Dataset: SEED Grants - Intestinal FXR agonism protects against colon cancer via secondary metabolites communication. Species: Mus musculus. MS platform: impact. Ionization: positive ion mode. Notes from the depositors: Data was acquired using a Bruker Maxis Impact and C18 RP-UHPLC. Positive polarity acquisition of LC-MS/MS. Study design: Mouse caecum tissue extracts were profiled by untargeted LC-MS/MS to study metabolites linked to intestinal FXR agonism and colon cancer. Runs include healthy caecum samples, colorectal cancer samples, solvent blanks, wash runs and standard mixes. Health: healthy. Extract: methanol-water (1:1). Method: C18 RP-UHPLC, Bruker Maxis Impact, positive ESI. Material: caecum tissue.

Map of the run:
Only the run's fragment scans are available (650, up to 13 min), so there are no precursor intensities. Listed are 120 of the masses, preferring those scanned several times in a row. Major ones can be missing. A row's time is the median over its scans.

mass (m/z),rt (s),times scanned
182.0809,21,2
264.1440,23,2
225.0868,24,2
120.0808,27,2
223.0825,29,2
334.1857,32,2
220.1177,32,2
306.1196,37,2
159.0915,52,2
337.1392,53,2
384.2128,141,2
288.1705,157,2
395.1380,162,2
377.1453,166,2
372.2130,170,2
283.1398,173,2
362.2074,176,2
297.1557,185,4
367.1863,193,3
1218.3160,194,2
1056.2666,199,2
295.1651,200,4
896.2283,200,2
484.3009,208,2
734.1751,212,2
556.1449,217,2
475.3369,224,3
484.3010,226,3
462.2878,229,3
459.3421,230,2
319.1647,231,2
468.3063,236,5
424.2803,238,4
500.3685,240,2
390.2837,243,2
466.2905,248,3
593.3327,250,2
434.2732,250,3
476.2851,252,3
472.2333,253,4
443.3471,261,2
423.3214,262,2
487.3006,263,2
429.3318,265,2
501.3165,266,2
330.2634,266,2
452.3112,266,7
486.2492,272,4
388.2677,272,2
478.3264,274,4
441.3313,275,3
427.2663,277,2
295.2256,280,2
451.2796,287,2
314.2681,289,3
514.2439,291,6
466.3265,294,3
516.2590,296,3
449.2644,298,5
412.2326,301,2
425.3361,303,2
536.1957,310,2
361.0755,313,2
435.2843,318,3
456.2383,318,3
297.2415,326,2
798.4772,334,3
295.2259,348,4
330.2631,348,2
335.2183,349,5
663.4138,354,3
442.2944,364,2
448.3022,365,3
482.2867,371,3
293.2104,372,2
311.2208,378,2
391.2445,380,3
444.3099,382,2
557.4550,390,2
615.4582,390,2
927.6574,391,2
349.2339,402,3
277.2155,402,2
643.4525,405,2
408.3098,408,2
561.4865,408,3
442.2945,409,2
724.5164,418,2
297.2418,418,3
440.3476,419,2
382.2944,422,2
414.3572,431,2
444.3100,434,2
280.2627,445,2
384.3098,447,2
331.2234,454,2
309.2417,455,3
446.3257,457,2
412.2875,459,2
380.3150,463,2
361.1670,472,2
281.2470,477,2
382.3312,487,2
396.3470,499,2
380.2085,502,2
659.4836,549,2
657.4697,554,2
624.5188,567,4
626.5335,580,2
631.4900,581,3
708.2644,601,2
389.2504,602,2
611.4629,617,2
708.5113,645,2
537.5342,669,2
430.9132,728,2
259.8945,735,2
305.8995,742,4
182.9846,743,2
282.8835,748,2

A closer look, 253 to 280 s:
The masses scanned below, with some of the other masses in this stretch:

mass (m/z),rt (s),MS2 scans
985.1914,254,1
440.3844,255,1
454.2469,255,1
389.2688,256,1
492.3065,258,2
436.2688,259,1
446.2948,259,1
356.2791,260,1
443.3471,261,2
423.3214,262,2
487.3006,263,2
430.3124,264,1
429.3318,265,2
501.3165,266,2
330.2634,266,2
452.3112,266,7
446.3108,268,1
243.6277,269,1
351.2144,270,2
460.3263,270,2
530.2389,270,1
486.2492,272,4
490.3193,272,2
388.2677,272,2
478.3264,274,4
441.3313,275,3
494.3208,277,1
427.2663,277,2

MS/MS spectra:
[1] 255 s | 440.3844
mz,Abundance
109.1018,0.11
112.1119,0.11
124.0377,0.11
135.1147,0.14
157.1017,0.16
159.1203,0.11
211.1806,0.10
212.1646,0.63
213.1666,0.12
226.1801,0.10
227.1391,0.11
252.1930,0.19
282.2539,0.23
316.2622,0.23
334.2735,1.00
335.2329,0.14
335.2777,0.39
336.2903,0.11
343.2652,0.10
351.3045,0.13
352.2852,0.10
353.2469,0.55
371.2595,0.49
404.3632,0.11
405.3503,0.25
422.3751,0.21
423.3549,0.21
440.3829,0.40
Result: Best ion formula, uncertain: C25H50N3O3+. Much of the strong signal is not assigned to this ion.

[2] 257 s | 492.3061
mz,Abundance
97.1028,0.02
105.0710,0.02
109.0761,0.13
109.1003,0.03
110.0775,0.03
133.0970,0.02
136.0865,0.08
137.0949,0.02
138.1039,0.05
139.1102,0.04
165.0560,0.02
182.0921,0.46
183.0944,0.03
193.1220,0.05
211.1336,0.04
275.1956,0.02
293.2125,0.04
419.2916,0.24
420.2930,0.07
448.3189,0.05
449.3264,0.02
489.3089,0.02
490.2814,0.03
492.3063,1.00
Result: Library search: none. Formula candidates: C26H42N3O6+ 0.18. Small ions: 136.0865 C7H10N3+, 133.0970 C5H13N2O2+, 109.0761 C6H9N2+.

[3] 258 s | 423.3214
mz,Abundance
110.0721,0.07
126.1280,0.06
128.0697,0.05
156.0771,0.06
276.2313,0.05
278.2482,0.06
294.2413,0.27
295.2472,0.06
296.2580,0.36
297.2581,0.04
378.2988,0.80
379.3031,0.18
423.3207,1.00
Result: Best ion formula, uncertain: C24H43N2O4+. Estimated probability 0.86.
Assigned peaks:
m/z 126.1280 C8H16N+
m/z 128.0697 C6H10NO2+
m/z 276.2313 C18H30NO+
m/z 278.2482 C18H32NO+
m/z 296.2580 C18H34NO2+
m/z 297.2581 C22H33+
m/z 378.2988 C23H40NO3+ (CH3NO lost)
m/z 423.3207 C24H43N2O4+ (precursor)

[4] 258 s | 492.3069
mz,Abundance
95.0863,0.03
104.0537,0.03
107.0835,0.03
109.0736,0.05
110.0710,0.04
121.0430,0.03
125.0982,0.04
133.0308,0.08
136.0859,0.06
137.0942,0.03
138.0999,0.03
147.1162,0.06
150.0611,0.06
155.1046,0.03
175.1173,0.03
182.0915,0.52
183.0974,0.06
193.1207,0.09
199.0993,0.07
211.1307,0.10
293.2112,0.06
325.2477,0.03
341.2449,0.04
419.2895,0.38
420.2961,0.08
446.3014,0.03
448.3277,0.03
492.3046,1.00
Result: Best ion formula, uncertain: C26H42N3O6+. This spectrum alone may not be enough to confirm it. Estimated probability 0.55.
Assigned peaks:
m/z 95.0863 C7H11+
m/z 110.0710 C5H8N3+
m/z 136.0859 C7H10N3+
m/z 147.1162 C11H15+
m/z 182.0915 C8H12N3O2+
m/z 193.1207 C10H15N3O+•
m/z 199.0993 C13H13NO+•
m/z 211.1307 C10H17N3O2+•
m/z 293.2112 C18H29O3+
m/z 325.2477 C18H33N2O3+
m/z 419.2895 C24H39N2O4+ (C2H3NO2 lost)
m/z 446.3014 C25H40N3O4+ (CH2O2 lost)
m/z 492.3046 C26H42N3O6+ (precursor)

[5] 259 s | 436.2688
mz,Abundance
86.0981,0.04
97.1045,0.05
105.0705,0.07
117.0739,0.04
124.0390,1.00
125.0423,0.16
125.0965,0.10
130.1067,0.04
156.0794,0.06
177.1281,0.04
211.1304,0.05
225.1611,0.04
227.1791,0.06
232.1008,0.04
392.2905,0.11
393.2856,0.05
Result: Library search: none. No confident formula. Small ions: 125.0965 C8H13O+, 124.0390 C6H6NO2+.

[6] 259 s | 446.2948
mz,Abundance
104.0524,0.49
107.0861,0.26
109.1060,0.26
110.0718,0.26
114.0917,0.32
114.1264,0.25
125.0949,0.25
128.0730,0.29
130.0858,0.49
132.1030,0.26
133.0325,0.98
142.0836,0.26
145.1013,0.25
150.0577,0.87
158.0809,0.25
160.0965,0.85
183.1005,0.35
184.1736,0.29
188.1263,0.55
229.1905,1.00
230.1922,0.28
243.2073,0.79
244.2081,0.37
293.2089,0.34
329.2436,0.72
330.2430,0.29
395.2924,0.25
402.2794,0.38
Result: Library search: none. No confident formula. Small ions: 160.0965 C7H14NO3+, 158.0809 C7H12NO3+, 145.1013 C11H13+, 130.0858 C6H12NO2+, 114.0917 C6H12NO+.

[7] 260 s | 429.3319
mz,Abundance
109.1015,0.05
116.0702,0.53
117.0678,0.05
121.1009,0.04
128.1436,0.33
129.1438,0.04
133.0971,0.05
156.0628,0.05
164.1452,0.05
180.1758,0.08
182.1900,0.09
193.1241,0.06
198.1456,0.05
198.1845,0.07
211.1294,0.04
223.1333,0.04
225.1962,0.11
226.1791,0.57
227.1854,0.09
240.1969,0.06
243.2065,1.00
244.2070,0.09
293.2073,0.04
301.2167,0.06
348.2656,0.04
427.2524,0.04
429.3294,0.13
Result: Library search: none. Formula candidates: C23H45N2O5+ 0.58. If right, neutral C23H44N2O5, [M+H]+. Under C23H45N2O5+: fragment formulas: 301.2167 C20H29O2+, 293.2073 C13H29N2O5+, 243.2065 C13H27N2O2+, 226.1791 C13H24NO2+, 225.1962 C13H25N2O+, 223.1333 C13H19O3+, 211.1294 C7H19N2O5+, 198.1845 C12H24NO+, 182.1900 C12H24N+, 133.0971 C5H13N2O2+, 128.1436 C8H18N+, 121.1009 C9H13+, 116.0702 C5H10NO2+, 109.1015 C8H13+.

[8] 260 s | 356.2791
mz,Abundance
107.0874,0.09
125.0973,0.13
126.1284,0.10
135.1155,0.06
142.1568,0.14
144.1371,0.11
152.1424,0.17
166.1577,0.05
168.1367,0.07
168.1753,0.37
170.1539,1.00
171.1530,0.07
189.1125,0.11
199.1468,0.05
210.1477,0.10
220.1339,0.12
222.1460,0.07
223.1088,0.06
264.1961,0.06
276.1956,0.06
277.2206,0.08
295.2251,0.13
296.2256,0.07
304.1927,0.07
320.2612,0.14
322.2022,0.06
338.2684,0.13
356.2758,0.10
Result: Composition C20H38NO4+; not identified further. Estimated probability 0.96.
Assigned peaks:
m/z 126.1284 C8H16N+
m/z 152.1424 C10H18N+
m/z 168.1753 C11H22N+
m/z 170.1539 C10H20NO+
m/z 189.1125 C9H17O4+
m/z 210.1477 C12H20NO2+
m/z 276.1956 C17H26NO2+
m/z 338.2684 C20H36NO3+ (H2O lost)
m/z 356.2758 C20H38NO4+ (precursor)

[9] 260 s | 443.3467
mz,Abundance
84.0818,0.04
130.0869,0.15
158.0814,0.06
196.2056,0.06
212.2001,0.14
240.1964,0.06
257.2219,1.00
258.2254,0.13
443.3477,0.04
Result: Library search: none. Formula candidates: C24H47N2O5+ 0.51. If right, neutral C24H46N2O5, [M+H]+. Under C24H47N2O5+: fragment formulas: 257.2219 C14H29N2O2+, 240.1964 C14H26NO2+, 212.2001 C13H26NO+, 196.2056 C13H26N+, 158.0814 C7H12NO3+, 130.0869 C6H12NO2+.

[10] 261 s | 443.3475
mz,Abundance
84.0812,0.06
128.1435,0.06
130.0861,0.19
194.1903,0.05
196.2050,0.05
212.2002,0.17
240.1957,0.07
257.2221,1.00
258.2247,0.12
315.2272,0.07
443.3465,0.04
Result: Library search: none. Formula candidates: C24H47N2O5+ 0.68. If right, neutral C24H46N2O5, [M+H]+. Under C24H47N2O5+: peaks explained: 315.2272 C16H31N2O4+, 257.2221 C14H29N2O2+, 240.1957 C14H26NO2+, 212.2002 C13H26NO+, 196.2050 C13H26N+, 194.1903 C13H24N+, 130.0861 C6H12NO2+, 128.1435 C8H18N+, 84.0812 C5H10N+.

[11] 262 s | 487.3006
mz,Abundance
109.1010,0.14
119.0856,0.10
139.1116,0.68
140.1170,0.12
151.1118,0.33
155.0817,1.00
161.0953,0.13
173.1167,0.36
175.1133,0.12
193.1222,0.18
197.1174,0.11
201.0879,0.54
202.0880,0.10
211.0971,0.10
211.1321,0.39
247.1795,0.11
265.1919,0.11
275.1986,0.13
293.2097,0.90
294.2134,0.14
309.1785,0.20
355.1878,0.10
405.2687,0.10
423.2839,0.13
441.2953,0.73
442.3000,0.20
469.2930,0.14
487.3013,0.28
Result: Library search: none. No confident formula. Neutral losses: CH2O2 to 441.2953, CH2O2 + H2O to 423.2839. Small ions: 155.0817 C7H11N2O2+, 151.1118 C10H15O+, 139.1116 C9H15O+, 119.0856 C9H11+, 109.1010 C8H13+.

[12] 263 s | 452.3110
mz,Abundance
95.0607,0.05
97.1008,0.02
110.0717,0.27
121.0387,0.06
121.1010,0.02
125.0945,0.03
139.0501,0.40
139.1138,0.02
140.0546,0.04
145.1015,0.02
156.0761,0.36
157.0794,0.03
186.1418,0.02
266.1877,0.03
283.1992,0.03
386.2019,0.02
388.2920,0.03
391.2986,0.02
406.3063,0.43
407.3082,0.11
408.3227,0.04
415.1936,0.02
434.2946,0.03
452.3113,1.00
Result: C24H42N3O5+; most likely C24H41N3O5 as [M+H]+. No structure assigned. Estimated probability 0.84.
Ranked candidates for C24H41N3O5 [M+H]+:
O=C(O)CCCCCCCCCCCCCCCCC(=O)NC(Cc1cnc[nH]1)C(=O)O (in silico): 0.14
O=C(CCCCCCCC1OC1CCCCCCCCO)NC(Cc1cnc[nH]1)C(=O)O (in silico): 0.06
something else: 0.80
Assigned peaks:
m/z 95.0607 C5H7N2+
m/z 97.1008 C7H13+
m/z 110.0717 C5H8N3+
m/z 121.0387 C6H5N2O+
m/z 121.1010 C9H13+
m/z 139.0501 C6H7N2O2+
m/z 145.1015 C11H13+
m/z 156.0761 C6H10N3O2+
m/z 406.3063 C23H40N3O3+ (CH2O2 lost)
m/z 408.3227 C23H42N3O3+ (CO2 lost)
m/z 452.3113 C24H42N3O5+ (precursor)

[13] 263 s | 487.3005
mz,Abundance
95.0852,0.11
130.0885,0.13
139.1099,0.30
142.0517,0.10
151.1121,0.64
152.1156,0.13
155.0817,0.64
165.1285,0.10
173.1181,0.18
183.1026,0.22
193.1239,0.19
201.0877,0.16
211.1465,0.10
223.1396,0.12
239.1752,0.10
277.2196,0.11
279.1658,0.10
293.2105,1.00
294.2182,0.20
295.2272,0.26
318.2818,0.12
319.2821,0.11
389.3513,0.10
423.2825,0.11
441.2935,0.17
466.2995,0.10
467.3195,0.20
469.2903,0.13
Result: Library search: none. No confident formula. Neutral losses: H2O to 469.2903. Small ions: 155.0817 C7H11N2O2+, 151.1121 C10H15O+, 95.0852 C7H11+.

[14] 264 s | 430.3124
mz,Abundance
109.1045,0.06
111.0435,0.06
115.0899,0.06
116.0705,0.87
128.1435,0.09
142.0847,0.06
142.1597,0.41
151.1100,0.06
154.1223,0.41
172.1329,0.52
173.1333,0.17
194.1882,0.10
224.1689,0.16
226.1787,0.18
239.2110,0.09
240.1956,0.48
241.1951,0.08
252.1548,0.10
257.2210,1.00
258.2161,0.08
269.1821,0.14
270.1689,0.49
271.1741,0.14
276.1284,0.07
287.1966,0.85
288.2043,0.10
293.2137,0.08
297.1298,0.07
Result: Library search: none. No confident formula. Small ions: 172.1329 C9H18NO2+, 154.1223 C9H16NO+, 128.1435 C8H18N+, 116.0705 C5H10NO2+.

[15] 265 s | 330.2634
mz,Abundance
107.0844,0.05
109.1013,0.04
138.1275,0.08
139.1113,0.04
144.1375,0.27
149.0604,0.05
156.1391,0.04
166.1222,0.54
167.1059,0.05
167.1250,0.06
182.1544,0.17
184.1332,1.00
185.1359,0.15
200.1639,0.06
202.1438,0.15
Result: C18H36NO4+; most likely C18H35NO4 as [M+H]+. No structure assigned. Estimated probability 0.73.
Assigned peaks:
m/z 107.0844 C8H11+
m/z 109.1013 C8H13+
m/z 138.1275 C9H16N+
m/z 139.1113 C9H15O+
m/z 144.1375 C8H18NO+
m/z 149.0604 C9H9O2+
m/z 156.1391 C9H18NO+
m/z 166.1222 C10H16NO+
m/z 167.1059 C10H15O2+
m/z 182.1544 C11H20NO+
m/z 184.1332 C10H18NO2+
m/z 200.1639 C11H22NO2+
m/z 202.1438 C10H20NO3+

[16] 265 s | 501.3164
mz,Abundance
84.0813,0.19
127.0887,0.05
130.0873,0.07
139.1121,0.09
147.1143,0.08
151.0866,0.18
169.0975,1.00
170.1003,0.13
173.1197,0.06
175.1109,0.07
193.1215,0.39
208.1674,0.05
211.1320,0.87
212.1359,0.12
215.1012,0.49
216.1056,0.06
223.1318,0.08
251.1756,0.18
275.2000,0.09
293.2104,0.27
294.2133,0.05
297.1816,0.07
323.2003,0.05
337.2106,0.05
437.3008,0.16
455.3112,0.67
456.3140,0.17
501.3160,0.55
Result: Best ion formula, uncertain: C25H45N2O8+. Estimated probability 0.54.
Assigned peaks:
m/z 84.0813 C5H10N+
m/z 139.1121 C9H15O+
m/z 151.0866 C8H11N2O+
m/z 169.0975 C8H13N2O2+
m/z 175.1109 C12H15O+
m/z 193.1215 C12H17O2+
m/z 211.1320 C12H19O3+
m/z 223.1318 C13H19O3+
m/z 251.1756 C14H23N2O2+
m/z 275.2000 C18H27O2+
m/z 293.2104 C18H29O3+
m/z 297.1816 C15H25N2O4+
m/z 323.2003 C22H27O2+
m/z 337.2106 C18H29N2O4+
m/z 437.3008 C24H41N2O5+ (CH2O2 + H2O lost)
m/z 455.3112 C24H43N2O6+ (CH2O2 lost)
m/z 501.3160 C25H45N2O8+ (precursor)

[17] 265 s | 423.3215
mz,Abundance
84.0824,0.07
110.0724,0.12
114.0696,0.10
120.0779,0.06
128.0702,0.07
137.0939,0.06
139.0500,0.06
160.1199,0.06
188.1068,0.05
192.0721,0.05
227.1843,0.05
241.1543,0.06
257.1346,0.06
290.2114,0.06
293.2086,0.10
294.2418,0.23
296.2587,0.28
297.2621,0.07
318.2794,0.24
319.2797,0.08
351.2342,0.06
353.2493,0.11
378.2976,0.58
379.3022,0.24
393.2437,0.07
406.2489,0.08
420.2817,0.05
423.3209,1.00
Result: Best ion formula, uncertain: C24H43N2O4+. This scan alone may not settle the call.

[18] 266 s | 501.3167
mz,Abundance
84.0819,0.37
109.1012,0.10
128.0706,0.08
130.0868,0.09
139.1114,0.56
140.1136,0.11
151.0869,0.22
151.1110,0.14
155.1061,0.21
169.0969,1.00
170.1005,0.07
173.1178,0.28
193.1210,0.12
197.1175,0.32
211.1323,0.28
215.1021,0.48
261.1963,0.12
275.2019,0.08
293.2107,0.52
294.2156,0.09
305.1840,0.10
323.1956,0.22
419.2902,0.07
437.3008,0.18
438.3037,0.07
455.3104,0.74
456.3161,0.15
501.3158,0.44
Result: Best ion formula, uncertain: C25H45N2O8+. Estimated probability 0.54.
Assigned peaks:
m/z 109.1012 C8H13+
m/z 128.0706 C6H10NO2+
m/z 130.0868 C6H12NO2+
m/z 139.1114 C9H15O+
m/z 151.0869 C8H11N2O+
m/z 151.1110 C10H15O+
m/z 155.1061 C9H15O2+
m/z 169.0969 C8H13N2O2+
m/z 173.1178 C9H17O3+
m/z 197.1175 C11H17O3+
m/z 211.1323 C12H19O3+
m/z 215.1021 C9H15N2O4+
m/z 261.1963 C16H25N2O+
m/z 293.2107 C18H29O3+
m/z 323.1956 C17H27N2O4+
m/z 419.2902 C24H39N2O4+
m/z 437.3008 C24H41N2O5+ (CH2O2 + H2O lost)
m/z 455.3104 C24H43N2O6+ (CH2O2 lost)
m/z 501.3158 C25H45N2O8+ (precursor)

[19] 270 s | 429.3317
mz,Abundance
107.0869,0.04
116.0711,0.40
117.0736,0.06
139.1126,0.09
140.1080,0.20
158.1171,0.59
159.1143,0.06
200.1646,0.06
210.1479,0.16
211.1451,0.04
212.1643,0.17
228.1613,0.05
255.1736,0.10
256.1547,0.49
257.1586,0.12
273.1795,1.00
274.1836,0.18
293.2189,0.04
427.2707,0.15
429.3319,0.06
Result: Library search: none. No confident formula. Small ions: 158.1171 C8H16NO2+, 116.0711 C5H10NO2+.

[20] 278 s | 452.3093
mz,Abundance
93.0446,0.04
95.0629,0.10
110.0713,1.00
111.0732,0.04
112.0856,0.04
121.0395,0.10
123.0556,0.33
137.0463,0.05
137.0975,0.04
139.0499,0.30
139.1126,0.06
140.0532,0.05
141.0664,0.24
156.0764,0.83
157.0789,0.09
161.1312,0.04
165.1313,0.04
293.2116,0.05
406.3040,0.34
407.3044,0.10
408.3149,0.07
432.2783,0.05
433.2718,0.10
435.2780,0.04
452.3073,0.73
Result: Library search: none. No confident formula. Neutral losses: CH2O2 to 406.3040. Small ions: 156.0764 C6H10N3O2+, 139.0499 C6H7N2O2+, 123.0556 C6H7N2O+, 110.0713 C5H8N3+. Commonly read as 110.0713 (histidine immonium), though other structures fit.

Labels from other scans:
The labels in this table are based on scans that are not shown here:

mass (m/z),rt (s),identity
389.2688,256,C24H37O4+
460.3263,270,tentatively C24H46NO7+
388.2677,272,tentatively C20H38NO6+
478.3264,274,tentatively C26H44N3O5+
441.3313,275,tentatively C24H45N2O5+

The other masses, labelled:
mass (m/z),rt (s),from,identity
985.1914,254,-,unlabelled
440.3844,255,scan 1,tentatively C25H50N3O3+ (the spectrum may be mixed)
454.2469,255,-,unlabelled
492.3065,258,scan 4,tentatively C26H42N3O6+
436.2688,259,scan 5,unlabelled
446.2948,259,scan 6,unlabelled
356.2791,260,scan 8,C20H38NO4+
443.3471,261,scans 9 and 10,unlabelled
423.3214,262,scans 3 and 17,tentatively C24H43N2O4+
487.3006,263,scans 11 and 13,unlabelled
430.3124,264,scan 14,unlabelled
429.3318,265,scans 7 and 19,unlabelled
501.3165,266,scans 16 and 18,tentatively C25H45N2O8+
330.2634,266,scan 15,probably C18H35NO4 [M+H]+
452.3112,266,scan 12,probably C24H41N3O5 [M+H]+
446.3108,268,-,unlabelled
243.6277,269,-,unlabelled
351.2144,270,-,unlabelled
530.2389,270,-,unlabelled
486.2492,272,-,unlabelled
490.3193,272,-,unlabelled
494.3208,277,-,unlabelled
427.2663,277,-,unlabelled